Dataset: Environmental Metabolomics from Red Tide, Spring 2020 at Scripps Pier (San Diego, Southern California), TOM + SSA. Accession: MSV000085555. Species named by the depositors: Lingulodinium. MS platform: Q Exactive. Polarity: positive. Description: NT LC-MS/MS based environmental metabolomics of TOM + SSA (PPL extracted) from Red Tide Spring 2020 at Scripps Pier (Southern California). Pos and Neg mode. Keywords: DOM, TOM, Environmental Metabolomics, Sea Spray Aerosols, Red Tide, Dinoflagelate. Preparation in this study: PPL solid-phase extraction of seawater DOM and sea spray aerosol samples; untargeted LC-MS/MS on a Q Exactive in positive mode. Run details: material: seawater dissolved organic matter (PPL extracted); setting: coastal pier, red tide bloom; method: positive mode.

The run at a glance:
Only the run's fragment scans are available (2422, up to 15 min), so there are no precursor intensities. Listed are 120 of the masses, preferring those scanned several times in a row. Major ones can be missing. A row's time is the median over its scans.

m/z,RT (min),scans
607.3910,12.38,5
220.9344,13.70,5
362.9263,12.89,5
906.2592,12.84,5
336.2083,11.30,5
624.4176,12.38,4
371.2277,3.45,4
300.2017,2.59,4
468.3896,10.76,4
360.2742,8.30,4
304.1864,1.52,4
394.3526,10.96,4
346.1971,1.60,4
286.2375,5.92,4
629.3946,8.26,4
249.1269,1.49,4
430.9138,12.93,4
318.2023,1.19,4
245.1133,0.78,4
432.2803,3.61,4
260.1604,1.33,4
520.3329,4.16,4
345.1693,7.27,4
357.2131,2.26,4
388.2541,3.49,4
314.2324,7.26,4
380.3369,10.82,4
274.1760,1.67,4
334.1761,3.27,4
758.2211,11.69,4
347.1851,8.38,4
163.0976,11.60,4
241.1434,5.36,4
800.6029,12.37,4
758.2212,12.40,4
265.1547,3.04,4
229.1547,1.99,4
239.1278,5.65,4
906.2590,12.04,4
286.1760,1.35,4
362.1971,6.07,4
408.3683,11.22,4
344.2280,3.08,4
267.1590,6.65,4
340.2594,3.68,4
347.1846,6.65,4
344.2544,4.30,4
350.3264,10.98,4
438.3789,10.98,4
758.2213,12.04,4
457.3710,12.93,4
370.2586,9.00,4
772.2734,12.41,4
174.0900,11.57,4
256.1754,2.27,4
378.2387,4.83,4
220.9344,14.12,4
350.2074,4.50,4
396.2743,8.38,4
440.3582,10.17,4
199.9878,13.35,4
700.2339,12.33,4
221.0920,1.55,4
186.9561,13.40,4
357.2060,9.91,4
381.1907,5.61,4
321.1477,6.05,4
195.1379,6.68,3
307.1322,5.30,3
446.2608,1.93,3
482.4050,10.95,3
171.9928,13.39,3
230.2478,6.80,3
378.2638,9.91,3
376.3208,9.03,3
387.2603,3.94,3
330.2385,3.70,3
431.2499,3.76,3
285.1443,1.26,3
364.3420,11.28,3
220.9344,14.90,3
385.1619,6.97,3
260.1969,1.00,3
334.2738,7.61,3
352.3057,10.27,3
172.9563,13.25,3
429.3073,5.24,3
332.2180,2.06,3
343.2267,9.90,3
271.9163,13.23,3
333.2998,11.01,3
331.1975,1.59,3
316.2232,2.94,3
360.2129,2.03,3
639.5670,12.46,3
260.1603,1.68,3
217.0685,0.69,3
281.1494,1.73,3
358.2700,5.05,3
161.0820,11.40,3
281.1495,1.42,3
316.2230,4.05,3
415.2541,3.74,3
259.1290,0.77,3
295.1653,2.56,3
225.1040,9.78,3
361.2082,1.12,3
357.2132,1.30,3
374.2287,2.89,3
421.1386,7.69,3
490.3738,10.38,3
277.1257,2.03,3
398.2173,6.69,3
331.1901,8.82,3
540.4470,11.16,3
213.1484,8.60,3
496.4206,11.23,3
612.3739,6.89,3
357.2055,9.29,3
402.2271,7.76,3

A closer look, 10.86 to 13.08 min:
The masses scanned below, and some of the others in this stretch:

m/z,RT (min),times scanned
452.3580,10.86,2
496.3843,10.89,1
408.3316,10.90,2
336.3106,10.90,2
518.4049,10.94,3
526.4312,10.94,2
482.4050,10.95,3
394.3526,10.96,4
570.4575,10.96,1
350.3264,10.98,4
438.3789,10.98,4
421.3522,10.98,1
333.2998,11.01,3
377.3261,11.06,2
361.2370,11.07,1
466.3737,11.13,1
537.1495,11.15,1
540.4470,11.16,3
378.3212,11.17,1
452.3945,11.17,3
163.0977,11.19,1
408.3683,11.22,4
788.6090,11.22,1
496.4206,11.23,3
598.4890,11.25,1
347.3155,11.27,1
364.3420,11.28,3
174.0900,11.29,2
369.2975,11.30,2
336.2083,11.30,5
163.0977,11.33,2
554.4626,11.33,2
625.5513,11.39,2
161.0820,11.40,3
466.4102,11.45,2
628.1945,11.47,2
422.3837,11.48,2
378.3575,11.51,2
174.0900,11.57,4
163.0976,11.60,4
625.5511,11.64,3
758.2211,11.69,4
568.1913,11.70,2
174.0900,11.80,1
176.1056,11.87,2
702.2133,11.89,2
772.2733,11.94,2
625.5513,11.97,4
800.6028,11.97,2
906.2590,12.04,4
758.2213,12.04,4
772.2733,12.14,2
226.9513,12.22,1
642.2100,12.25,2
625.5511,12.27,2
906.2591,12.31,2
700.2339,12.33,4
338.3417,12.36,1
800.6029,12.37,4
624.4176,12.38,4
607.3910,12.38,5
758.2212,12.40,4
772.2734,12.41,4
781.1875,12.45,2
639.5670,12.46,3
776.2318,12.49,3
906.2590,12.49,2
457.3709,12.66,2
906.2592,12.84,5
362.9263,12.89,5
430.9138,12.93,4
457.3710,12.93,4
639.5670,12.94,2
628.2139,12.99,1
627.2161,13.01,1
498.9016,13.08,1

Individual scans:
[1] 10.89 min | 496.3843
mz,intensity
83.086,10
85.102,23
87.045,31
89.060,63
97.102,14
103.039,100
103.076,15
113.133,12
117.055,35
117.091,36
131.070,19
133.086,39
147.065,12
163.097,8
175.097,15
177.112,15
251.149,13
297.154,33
Ion C25H54NO8+, likely [M+NH4]+ of C25H50O8; structure open. (p = 0.87). Class: Carboxylic acids and derivatives.
Peak formulas, by exact mass:
  83.086 = C6H11+
  85.102 = C6H13+
  87.045 = C4H7O2+
  89.060 = C4H9O2+
  97.102 = C7H13+
  103.039 = C4H7O3+
  103.076 = C5H11O2+
  113.133 = C8H17+
  117.055 = C5H9O3+
  117.091 = C6H13O2+
  131.070 = C6H11O3+
  133.086 = C6H13O3+
  147.065 = C6H11O4+
  163.097 = C7H15O4+
  175.097 = C8H15O4+
  177.112 = C8H17O4+
  251.149 = C11H23O6+
  297.154 = C12H25O8+

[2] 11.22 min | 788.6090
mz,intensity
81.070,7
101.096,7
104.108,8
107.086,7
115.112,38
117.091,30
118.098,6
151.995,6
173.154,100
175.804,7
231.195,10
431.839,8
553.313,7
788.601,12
Ion C40H86NO13+, likely [M+NH4]+ of C40H82O13; structure open. (p = 0.85). Class: Organooxygen compounds.
Possible structures for C40H82O13 [M+NH4]+ (probability):
  49% CCCCOCC(C)OCC(C)OCC(C)OCC(C)OCC(C)OCC(C)OCC(C)OCC(C)OCC(C)OCC(C)OCC(C)OCC(C)O
  15% CCCCOC(C)COC(C)COC(C)COC(C)COC(C)COC(C)COC(C)COC(C)COC(C)COC(C)COC(C)COC(C)CO
  36% other
Peak formulas, by exact mass:
  81.070 = C6H9+
  101.096 = C6H13O+
  107.086 = C8H11+
  115.112 = C7H15O+
  117.091 = C6H13O2+
  173.154 = C10H21O2+
  231.195 = C13H27O3+

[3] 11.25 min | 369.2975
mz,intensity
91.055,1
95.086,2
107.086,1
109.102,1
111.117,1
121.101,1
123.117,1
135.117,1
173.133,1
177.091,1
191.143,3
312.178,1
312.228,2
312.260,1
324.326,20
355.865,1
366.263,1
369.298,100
The ion is C20H42NaO4+. This ion alone may not settle the call.

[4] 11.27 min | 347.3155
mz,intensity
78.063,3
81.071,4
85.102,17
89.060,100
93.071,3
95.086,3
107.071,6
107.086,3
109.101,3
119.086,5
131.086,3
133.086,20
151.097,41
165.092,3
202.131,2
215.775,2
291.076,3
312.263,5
Likely 2-[2-(2-tetradecoxyethoxy)ethoxy]ethanol, CCCCCCCCCCCCCCOCCOCCOCCO or a close isomer (C20H42O4, [M+H]+). (p = 0.71). Class: Organooxygen compounds.
Peak formulas, by exact mass:
  85.102 = C6H13+
  107.071 = C4H11O3+
  119.086 = C9H11+
  151.097 = C6H15O4+

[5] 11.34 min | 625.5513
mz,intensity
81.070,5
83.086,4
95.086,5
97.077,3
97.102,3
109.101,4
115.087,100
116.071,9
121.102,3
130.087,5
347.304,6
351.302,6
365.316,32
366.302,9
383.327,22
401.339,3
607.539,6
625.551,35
Ion C37H73N2O5+, likely [M+H]+ of C37H72N2O5; structure open. (p = 0.99). Class: Carboxylic acids and derivatives.
Possible structures for C37H72N2O5 [M+H]+ (probability):
  14% Ornithine-containing lipid, CC(C)CCCCCCCCCCCC(=O)OC(CCCCCCCCCCCC(C)C)CC(=O)NC(CCCN)C(=O)O
  4% CCCCCCCCCCCCCCCC(=O)OC(CCCCCCCC)CCCCCCC(=O)NC(CCCN)C(=O)O
  82% other
Peak formulas, by exact mass:
  81.070 = C6H9+
  95.086 = C7H11+
  115.087 = C5H11N2O+
  116.071 = C5H10NO2+
  130.087 = C6H12NO2+
  351.302 = C21H39N2O2+
  365.316 = C22H41N2O2+
  366.302 = C22H40NO3+
  383.327 = C22H43N2O3+
  625.551 = C37H73N2O5+ (precursor)

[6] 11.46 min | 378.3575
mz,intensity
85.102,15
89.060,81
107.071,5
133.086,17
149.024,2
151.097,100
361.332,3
Tentatively 2-[2-(2-pentadecoxyethoxy)ethoxy]ethanol, CCCCCCCCCCCCCCCOCCOCCOCCO or a related isomer (C21H44O4, [M+NH4]+). (p = 0.66). Class: Organooxygen compounds.
Peak formulas, by exact mass:
  85.102 = C6H13+
  107.071 = C4H11O3+
  151.097 = C6H15O4+

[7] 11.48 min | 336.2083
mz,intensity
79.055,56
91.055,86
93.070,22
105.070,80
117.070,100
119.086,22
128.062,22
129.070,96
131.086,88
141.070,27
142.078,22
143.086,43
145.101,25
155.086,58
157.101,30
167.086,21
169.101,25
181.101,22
By mass alone: 169.101 C13H13+, 167.086 C13H11+, 157.101 C12H13+, 155.086 C12H11+, 143.086 C11H11+, 141.070 C11H9+, 131.086 C10H11+, 129.070 C10H9+, 119.086 C9H11+, 117.070 C9H9+, 105.070 C8H9+, 93.070 C7H9+, 91.055 C7H7+. Formula candidates: C19H31NO2P+ 0.66. If right, neutral C19H30NO2P, [M+H]+.

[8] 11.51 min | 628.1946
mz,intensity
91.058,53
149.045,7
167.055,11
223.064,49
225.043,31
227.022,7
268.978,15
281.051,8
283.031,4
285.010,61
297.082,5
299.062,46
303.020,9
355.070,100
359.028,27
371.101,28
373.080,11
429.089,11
Likely siloxane background ion. (p = 0.95)

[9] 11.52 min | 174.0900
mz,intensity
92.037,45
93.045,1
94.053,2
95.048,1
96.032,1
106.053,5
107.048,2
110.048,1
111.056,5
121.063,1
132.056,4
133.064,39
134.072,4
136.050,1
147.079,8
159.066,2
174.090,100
Neutral losses: HCN to 147.079. By mass alone: 134.072 C7H8N3+, 132.056 C7H6N3+.

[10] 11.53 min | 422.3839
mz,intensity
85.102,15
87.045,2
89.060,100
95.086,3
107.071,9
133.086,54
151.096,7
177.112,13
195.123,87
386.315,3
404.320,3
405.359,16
Tentatively 2-[2-[2-(2-pentadecoxyethoxy)ethoxy]ethoxy]ethanol, CCCCCCCCCCCCCCCOCCOCCOCCOCCO or a related isomer (C23H48O5, [M+NH4]+). (p = 0.51). Class: Organooxygen compounds.
Peak formulas, by exact mass:
  85.102 = C6H13+
  107.071 = C4H11O3+
  151.096 = C6H15O4+
  195.123 = C8H19O5+

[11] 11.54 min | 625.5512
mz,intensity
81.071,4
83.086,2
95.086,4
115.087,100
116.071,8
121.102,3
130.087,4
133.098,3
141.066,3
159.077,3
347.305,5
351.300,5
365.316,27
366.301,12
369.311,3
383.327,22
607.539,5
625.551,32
Ion C37H73N2O5+, likely [M+H]+ of C37H72N2O5; structure open. (p = 0.99). Class: Carboxylic acids and derivatives.
Possible structures for C37H72N2O5 [M+H]+ (probability):
  14% Ornithine-containing lipid, CC(C)CCCCCCCCCCCC(=O)OC(CCCCCCCCCCCC(C)C)CC(=O)NC(CCCN)C(=O)O
  4% CCCCCCCCCCCCCCCC(=O)OC(CCCCCCCC)CCCCCCC(=O)NC(CCCN)C(=O)O
  82% other
Peak formulas, by exact mass:
  115.087 = C5H11N2O+
  116.071 = C5H10NO2+
  351.300 = C21H39N2O2+
  365.316 = C22H41N2O2+
  366.301 = C22H40NO3+
  383.327 = C22H43N2O3+
  625.551 = C37H73N2O5+ (precursor)

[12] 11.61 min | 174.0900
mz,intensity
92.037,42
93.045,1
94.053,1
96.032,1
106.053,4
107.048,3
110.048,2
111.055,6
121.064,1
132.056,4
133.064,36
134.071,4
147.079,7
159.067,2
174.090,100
Neutral losses: HCN to 147.079. By mass alone: 134.071 C7H8N3+, 132.056 C7H6N3+.

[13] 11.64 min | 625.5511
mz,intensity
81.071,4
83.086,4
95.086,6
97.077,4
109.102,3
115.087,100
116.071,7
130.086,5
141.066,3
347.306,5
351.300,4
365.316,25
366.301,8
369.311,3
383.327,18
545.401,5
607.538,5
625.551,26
Ion C37H73N2O5+, likely [M+H]+ of C37H72N2O5; structure open. (p = 0.99). Class: Carboxylic acids and derivatives.
Possible structures for C37H72N2O5 [M+H]+ (probability):
  14% Ornithine-containing lipid, CC(C)CCCCCCCCCCCC(=O)OC(CCCCCCCCCCCC(C)C)CC(=O)NC(CCCN)C(=O)O
  4% CCCCCCCCCCCCCCCC(=O)OC(CCCCCCCC)CCCCCCC(=O)NC(CCCN)C(=O)O
  82% other
Peak formulas, by exact mass:
  95.086 = C7H11+
  115.087 = C5H11N2O+
  116.071 = C5H10NO2+
  130.086 = C6H12NO2+
  365.316 = C22H41N2O2+
  366.301 = C22H40NO3+
  383.327 = C22H43N2O3+
  625.551 = C37H73N2O5+ (precursor)

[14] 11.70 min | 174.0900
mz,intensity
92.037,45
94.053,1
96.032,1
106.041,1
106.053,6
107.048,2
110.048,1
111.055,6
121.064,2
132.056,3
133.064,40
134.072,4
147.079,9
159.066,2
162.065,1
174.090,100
Neutral losses: HCN to 147.079. By mass alone: 134.072 C7H8N3+, 132.056 C7H6N3+.

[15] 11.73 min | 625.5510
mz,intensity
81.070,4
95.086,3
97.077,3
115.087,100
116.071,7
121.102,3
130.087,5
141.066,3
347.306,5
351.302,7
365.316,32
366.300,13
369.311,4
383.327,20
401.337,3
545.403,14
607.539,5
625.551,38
Ion C37H73N2O5+, likely [M+H]+ of C37H72N2O5; structure open. (p = 0.99).
Possible structures for C37H72N2O5 [M+H]+ (probability):
  14% Ornithine-containing lipid, CC(C)CCCCCCCCCCCC(=O)OC(CCCCCCCCCCCC(C)C)CC(=O)NC(CCCN)C(=O)O
  4% CCCCCCCCCCCCCCCC(=O)OC(CCCCCCCC)CCCCCCC(=O)NC(CCCN)C(=O)O
  82% other
Peak formulas, by exact mass:
  115.087 = C5H11N2O+
  116.071 = C5H10NO2+
  130.087 = C6H12NO2+
  351.302 = C21H39N2O2+
  365.316 = C22H41N2O2+
  366.300 = C22H40NO3+
  369.311 = C21H41N2O3+
  383.327 = C22H43N2O3+
  625.551 = C37H73N2O5+ (precursor)

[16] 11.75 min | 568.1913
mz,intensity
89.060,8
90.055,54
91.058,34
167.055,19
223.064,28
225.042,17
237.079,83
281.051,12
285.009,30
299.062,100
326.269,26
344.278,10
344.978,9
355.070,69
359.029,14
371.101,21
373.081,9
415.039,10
By mass alone: 90.055 C3H8NO2+.

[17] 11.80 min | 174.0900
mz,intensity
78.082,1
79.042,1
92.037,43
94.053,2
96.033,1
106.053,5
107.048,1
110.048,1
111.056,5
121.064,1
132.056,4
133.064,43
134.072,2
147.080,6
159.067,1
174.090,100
Neutral losses: HCN to 147.080. By mass alone: 134.072 C7H8N3+, 132.056 C7H6N3+.

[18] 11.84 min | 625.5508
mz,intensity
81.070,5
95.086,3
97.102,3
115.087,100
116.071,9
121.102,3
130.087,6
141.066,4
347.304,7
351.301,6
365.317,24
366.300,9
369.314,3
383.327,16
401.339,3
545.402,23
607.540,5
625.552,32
Ion C37H73N2O5+, likely [M+H]+ of C37H72N2O5; structure open. (p = 0.98).
Possible structures for C37H72N2O5 [M+H]+ (probability):
  14% Ornithine-containing lipid, CC(C)CCCCCCCCCCCC(=O)OC(CCCCCCCCCCCC(C)C)CC(=O)NC(CCCN)C(=O)O
  4% CCCCCCCCCCCCCCCC(=O)OC(CCCCCCCC)CCCCCCC(=O)NC(CCCN)C(=O)O
  82% other
Peak formulas, by exact mass:
  81.070 = C6H9+
  115.087 = C5H11N2O+
  116.071 = C5H10NO2+
  130.087 = C6H12NO2+
  351.301 = C21H39N2O2+
  365.317 = C22H41N2O2+
  366.300 = C22H40NO3+
  383.327 = C22H43N2O3+
  625.552 = C37H73N2O5+ (precursor)

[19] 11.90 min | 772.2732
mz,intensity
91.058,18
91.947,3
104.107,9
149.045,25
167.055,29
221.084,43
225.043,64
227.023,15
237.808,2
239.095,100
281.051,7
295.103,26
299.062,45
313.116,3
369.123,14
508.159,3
Likely siloxane background ion. (p = 0.95)

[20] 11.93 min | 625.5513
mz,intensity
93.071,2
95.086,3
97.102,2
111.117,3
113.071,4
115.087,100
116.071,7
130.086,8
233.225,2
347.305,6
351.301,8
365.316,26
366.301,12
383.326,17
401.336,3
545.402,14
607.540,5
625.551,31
Ion C37H73N2O5+, likely [M+H]+ of C37H72N2O5; structure open. (p = 0.98). Class: Carboxylic acids and derivatives.
Possible structures for C37H72N2O5 [M+H]+ (probability):
  14% Ornithine-containing lipid, CC(C)CCCCCCCCCCCC(=O)OC(CCCCCCCCCCCC(C)C)CC(=O)NC(CCCN)C(=O)O
  4% CCCCCCCCCCCCCCCC(=O)OC(CCCCCCCC)CCCCCCC(=O)NC(CCCN)C(=O)O
  82% other
Peak formulas, by exact mass:
  115.087 = C5H11N2O+
  116.071 = C5H10NO2+
  130.086 = C6H12NO2+
  351.301 = C21H39N2O2+
  365.316 = C22H41N2O2+
  366.301 = C22H40NO3+
  383.326 = C22H43N2O3+
  625.551 = C37H73N2O5+ (precursor)

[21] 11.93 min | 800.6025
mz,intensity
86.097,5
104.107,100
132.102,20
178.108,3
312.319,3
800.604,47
Ion formula probably C48H82NO8+.
Peak formulas, by exact mass:
  86.097 = C5H12N+
  104.107 = C5H14NO+
  132.102 = C6H14NO2+
  800.604 = C48H82NO8+ (precursor)

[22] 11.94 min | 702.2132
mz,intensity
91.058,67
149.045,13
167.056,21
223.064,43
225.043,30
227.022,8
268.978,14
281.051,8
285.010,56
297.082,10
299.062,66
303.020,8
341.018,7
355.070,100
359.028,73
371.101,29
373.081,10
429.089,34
Likely siloxane background ion. (p = 0.95)

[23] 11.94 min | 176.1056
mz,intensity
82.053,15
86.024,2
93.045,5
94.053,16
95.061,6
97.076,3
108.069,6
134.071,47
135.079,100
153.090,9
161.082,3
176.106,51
By mass alone: 134.071 C7H8N3+.

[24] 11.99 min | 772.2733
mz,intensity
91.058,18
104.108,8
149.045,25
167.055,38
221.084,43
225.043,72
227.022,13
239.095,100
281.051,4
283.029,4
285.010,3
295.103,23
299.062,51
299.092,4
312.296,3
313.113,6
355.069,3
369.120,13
Likely siloxane background ion. (p = 0.95)

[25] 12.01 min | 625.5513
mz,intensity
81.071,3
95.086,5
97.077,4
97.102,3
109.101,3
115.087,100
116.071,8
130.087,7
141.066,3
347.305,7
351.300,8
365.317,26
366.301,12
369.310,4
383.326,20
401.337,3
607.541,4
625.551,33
Ion C37H73N2O5+, likely [M+H]+ of C37H72N2O5; structure open. (p = 1.00). Class: Carboxylic acids and derivatives.
Possible structures for C37H72N2O5 [M+H]+ (probability):
  14% Ornithine-containing lipid, CC(C)CCCCCCCCCCCC(=O)OC(CCCCCCCCCCCC(C)C)CC(=O)NC(CCCN)C(=O)O
  4% CCCCCCCCCCCCCCCC(=O)OC(CCCCCCCC)CCCCCCC(=O)NC(CCCN)C(=O)O
  82% other
Peak formulas, by exact mass:
  95.086 = C7H11+
  115.087 = C5H11N2O+
  116.071 = C5H10NO2+
  130.087 = C6H12NO2+
  351.300 = C21H39N2O2+
  365.317 = C22H41N2O2+
  366.301 = C22H40NO3+
  383.326 = C22H43N2O3+
  607.541 = C37H71N2O4+
  625.551 = C37H73N2O5+ (precursor)

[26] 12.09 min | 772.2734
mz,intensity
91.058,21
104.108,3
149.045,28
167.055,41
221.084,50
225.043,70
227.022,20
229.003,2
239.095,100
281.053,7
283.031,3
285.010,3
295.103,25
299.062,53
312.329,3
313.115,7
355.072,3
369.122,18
Likely siloxane background ion. (p = 0.95)

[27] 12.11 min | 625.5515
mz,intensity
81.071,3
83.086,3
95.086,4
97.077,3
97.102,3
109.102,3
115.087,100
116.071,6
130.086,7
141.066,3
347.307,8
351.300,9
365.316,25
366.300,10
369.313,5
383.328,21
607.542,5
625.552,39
Ion C37H73N2O5+, likely [M+H]+ of C37H72N2O5; structure open. (p = 1.00). Class: Carboxylic acids and derivatives.
Possible structures for C37H72N2O5 [M+H]+ (probability):
  14% Ornithine-containing lipid, CC(C)CCCCCCCCCCCC(=O)OC(CCCCCCCCCCCC(C)C)CC(=O)NC(CCCN)C(=O)O
  4% CCCCCCCCCCCCCCCC(=O)OC(CCCCCCCC)CCCCCCC(=O)NC(CCCN)C(=O)O
  82% other
Peak formulas, by exact mass:
  95.086 = C7H11+
  115.087 = C5H11N2O+
  116.071 = C5H10NO2+
  130.086 = C6H12NO2+
  365.316 = C22H41N2O2+
  366.300 = C22H40NO3+
  383.328 = C22H43N2O3+
  607.542 = C37H71N2O4+
  625.552 = C37H73N2O5+ (precursor)

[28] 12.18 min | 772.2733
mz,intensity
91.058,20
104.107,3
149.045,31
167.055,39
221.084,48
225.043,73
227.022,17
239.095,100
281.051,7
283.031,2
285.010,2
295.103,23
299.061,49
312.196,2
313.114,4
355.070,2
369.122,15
Likely siloxane background ion. (p = 0.95)

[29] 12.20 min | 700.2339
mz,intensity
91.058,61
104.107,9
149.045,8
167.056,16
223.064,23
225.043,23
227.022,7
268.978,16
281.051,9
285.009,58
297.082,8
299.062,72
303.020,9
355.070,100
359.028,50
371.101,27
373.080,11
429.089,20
Likely siloxane background ion. (p = 0.95)

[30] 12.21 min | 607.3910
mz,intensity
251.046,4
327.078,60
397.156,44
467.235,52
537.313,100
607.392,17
Ion C38H56O4P+, likely [M+H]+ of C38H55O4P; structure open. (p = 0.88). Class: Organic phosphoric acids and derivatives.
Possible structures for C38H55O4P [M+H]+ (probability):
  10% CCC(C)(C)c1ccc(OP(=O)(Oc2ccccc2)Oc2ccc(C(C)(C)CC)cc2C(C)(C)CC)c(C(C)(C)CC)c1 (in silico)
  6% CCC(C)(C)c1ccc(OP(=O)(Oc2ccc(C(C)(C)CC)cc2)Oc2ccc(C(C)(C)CC)cc2C(C)(C)CC)cc1 (in silico)
  84% other
Peak formulas, by exact mass:
  327.078 = C18H16O4P+
  397.156 = C23H26O4P+
  467.235 = C28H36O4P+
  537.313 = C33H46O4P+
  607.392 = C38H56O4P+ (precursor)

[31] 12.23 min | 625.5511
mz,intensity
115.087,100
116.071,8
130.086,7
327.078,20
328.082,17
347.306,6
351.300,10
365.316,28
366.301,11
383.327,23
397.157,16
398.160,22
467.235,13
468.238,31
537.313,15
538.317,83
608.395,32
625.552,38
Ion C37H73N2O5+, likely [M+H]+ of C37H72N2O5; structure open.

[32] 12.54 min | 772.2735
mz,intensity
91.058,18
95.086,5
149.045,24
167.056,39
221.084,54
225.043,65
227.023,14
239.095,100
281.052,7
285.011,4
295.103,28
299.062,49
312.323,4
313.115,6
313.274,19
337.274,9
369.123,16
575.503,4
Likely siloxane background ion. (p = 0.95)

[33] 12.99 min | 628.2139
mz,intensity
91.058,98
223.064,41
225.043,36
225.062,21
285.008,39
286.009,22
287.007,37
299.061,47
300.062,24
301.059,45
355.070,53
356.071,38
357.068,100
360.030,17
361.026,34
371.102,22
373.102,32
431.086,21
Likely siloxane background ion. (p = 0.95)

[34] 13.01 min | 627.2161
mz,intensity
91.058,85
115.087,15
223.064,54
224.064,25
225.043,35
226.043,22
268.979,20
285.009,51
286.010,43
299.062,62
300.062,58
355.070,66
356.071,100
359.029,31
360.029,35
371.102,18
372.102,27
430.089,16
Likely siloxane background ion. (p = 0.95)

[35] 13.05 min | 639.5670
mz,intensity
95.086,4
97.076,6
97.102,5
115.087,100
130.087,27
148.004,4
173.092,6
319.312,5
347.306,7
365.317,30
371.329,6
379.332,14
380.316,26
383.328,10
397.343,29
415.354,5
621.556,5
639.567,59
Tentatively 5-amino-2-(7-icosanoyloxytridecanoylamino)pentanoic acid, CCCCCCCCCCCCCCCCCCCC(=O)OC(CCCCCC)CCCCCC(=O)NC(CCCN)C(=O)O or a related isomer (C38H74N2O5, [M+H]+). (p = 0.53). Class: Carboxylic acids and derivatives.
Peak formulas, by exact mass:
  97.076 = C5H9N2+
  97.102 = C7H13+
  115.087 = C5H11N2O+
  130.087 = C6H12NO2+
  173.092 = C7H13N2O3+
  319.312 = C21H39N2+
  347.306 = C22H39N2O+
  365.317 = C22H41N2O2+
  379.332 = C23H43N2O2+
  380.316 = C23H42NO3+
  383.328 = C22H43N2O3+
  397.343 = C23H45N2O3+
  415.354 = C23H47N2O4+
  621.556 = C38H73N2O4+
  639.567 = C38H75N2O5+ (precursor)

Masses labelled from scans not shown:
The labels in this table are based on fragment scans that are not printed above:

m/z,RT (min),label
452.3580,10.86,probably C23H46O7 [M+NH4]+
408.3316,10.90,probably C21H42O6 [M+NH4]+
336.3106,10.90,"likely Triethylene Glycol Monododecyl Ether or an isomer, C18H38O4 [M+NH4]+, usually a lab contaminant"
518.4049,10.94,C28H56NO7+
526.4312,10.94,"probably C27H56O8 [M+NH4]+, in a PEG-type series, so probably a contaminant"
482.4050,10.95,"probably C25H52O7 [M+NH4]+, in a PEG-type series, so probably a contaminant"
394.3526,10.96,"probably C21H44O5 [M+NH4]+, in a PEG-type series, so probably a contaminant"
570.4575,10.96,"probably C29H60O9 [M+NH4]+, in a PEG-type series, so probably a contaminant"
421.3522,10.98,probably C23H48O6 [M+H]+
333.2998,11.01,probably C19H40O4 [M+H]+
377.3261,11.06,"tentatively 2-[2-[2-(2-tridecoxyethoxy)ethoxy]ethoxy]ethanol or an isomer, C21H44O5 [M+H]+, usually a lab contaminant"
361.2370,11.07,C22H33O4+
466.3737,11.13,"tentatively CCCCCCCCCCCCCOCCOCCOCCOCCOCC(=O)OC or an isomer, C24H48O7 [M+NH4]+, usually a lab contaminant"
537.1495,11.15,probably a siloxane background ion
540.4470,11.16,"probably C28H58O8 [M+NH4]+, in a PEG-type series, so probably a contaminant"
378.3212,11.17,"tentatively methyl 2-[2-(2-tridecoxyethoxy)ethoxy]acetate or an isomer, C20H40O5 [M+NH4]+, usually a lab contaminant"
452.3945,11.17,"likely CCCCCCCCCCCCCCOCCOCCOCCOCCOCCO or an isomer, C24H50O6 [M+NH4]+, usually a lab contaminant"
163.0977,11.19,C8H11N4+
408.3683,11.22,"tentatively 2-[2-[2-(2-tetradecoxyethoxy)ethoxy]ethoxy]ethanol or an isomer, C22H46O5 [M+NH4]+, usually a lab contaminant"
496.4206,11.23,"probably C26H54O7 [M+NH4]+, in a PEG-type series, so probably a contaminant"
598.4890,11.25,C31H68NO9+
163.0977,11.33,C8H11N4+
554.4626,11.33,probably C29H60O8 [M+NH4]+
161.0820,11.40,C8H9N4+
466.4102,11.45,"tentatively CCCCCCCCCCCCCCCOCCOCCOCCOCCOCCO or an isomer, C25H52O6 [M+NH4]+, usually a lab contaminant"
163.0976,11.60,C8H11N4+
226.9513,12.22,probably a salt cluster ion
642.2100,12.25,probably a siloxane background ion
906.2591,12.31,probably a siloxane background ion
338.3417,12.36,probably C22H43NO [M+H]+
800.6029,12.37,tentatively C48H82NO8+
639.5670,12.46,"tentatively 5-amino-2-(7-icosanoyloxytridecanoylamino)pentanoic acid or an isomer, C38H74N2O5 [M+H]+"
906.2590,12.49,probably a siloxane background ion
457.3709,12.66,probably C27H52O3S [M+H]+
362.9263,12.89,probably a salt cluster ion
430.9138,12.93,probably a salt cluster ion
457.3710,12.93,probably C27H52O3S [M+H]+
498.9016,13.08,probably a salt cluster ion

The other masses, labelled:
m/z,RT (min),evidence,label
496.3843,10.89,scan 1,probably C25H50O8 [M+NH4]+
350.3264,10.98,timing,probably [M+NH4]+ of the molecule that gives 333.2998 (C19H40O4)
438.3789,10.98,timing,probably [M+NH4]+ of the molecule that gives 421.3522 (C23H48O6)
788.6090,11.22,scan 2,probably C40H82O13 [M+NH4]+
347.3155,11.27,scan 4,"likely 2-[2-(2-tetradecoxyethoxy)ethoxy]ethanol or an isomer, C20H42O4 [M+H]+, usually a lab contaminant"
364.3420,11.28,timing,"probably [M+NH4]+ of the molecule that gives 347.3155 (likely 2-[2-(2-tetradecoxyethoxy)ethoxy]ethanol or an isomer), usually a lab contaminant"
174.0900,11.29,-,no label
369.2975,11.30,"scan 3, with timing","probably [M+Na]+ of the molecule that gives 347.3155 (likely 2-[2-(2-tetradecoxyethoxy)ethoxy]ethanol or an isomer), usually a lab contaminant"
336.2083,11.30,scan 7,no label
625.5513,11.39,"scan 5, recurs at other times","probably C37H72N2O5 [M+H]+ (perhaps background, or a peak's tail)"
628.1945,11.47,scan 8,probably a siloxane background ion
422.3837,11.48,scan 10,"tentatively 2-[2-[2-(2-pentadecoxyethoxy)ethoxy]ethoxy]ethanol or an isomer, C23H48O5 [M+NH4]+, usually a lab contaminant"
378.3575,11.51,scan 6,"tentatively 2-[2-(2-pentadecoxyethoxy)ethoxy]ethanol or an isomer, C21H44O4 [M+NH4]+, usually a lab contaminant"
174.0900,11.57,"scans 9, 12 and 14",no label
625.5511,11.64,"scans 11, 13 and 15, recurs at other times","probably C37H72N2O5 [M+H]+ (perhaps background, or a peak's tail)"
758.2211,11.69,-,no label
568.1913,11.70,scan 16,no label
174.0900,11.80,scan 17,no label
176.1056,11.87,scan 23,no label
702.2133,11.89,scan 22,probably a siloxane background ion
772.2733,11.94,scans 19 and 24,probably a siloxane background ion
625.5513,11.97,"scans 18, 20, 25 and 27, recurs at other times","probably C37H72N2O5 [M+H]+ (perhaps background, or a peak's tail)"
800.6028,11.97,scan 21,tentatively C48H82NO8+
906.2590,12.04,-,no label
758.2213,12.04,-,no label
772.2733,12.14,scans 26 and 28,probably a siloxane background ion
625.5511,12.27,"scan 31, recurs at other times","probably C37H72N2O5 [M+H]+ (perhaps background, or a peak's tail)"
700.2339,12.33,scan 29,probably a siloxane background ion
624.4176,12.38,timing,probably [M+NH4]+ of the molecule that gives 607.3910 (C38H55O4P)
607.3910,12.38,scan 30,probably C38H55O4P [M+H]+
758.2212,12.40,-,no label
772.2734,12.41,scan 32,probably a siloxane background ion
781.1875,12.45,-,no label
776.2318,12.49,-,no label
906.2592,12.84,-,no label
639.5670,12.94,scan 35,"tentatively 5-amino-2-(7-icosanoyloxytridecanoylamino)pentanoic acid or an isomer, C38H74N2O5 [M+H]+"
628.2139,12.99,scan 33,probably a siloxane background ion
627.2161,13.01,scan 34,probably a siloxane background ion

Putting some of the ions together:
- At 10.98 min, 2 masses probably come from one molecule, C23H48O6: 421.3522 [M+H]+ and 438.3789 [M+NH4]+.
- At 11.01 min, 2 masses probably come from one molecule, C19H40O4: 333.2998 [M+H]+ and 350.3264 [M+NH4]+.
- At 11.27 min, 3 masses probably come from one molecule, likely 2-[2-(2-tetradecoxyethoxy)ethoxy]ethanol or an isomer (C20H42O4), usually a lab contaminant: 347.3155 [M+H]+, 369.2975 [M+Na]+ and 364.3420 [M+NH4]+.
- At 12.38 min, 2 masses probably come from one molecule, C38H55O4P: 607.3910 [M+H]+ and 624.4176 [M+NH4]+.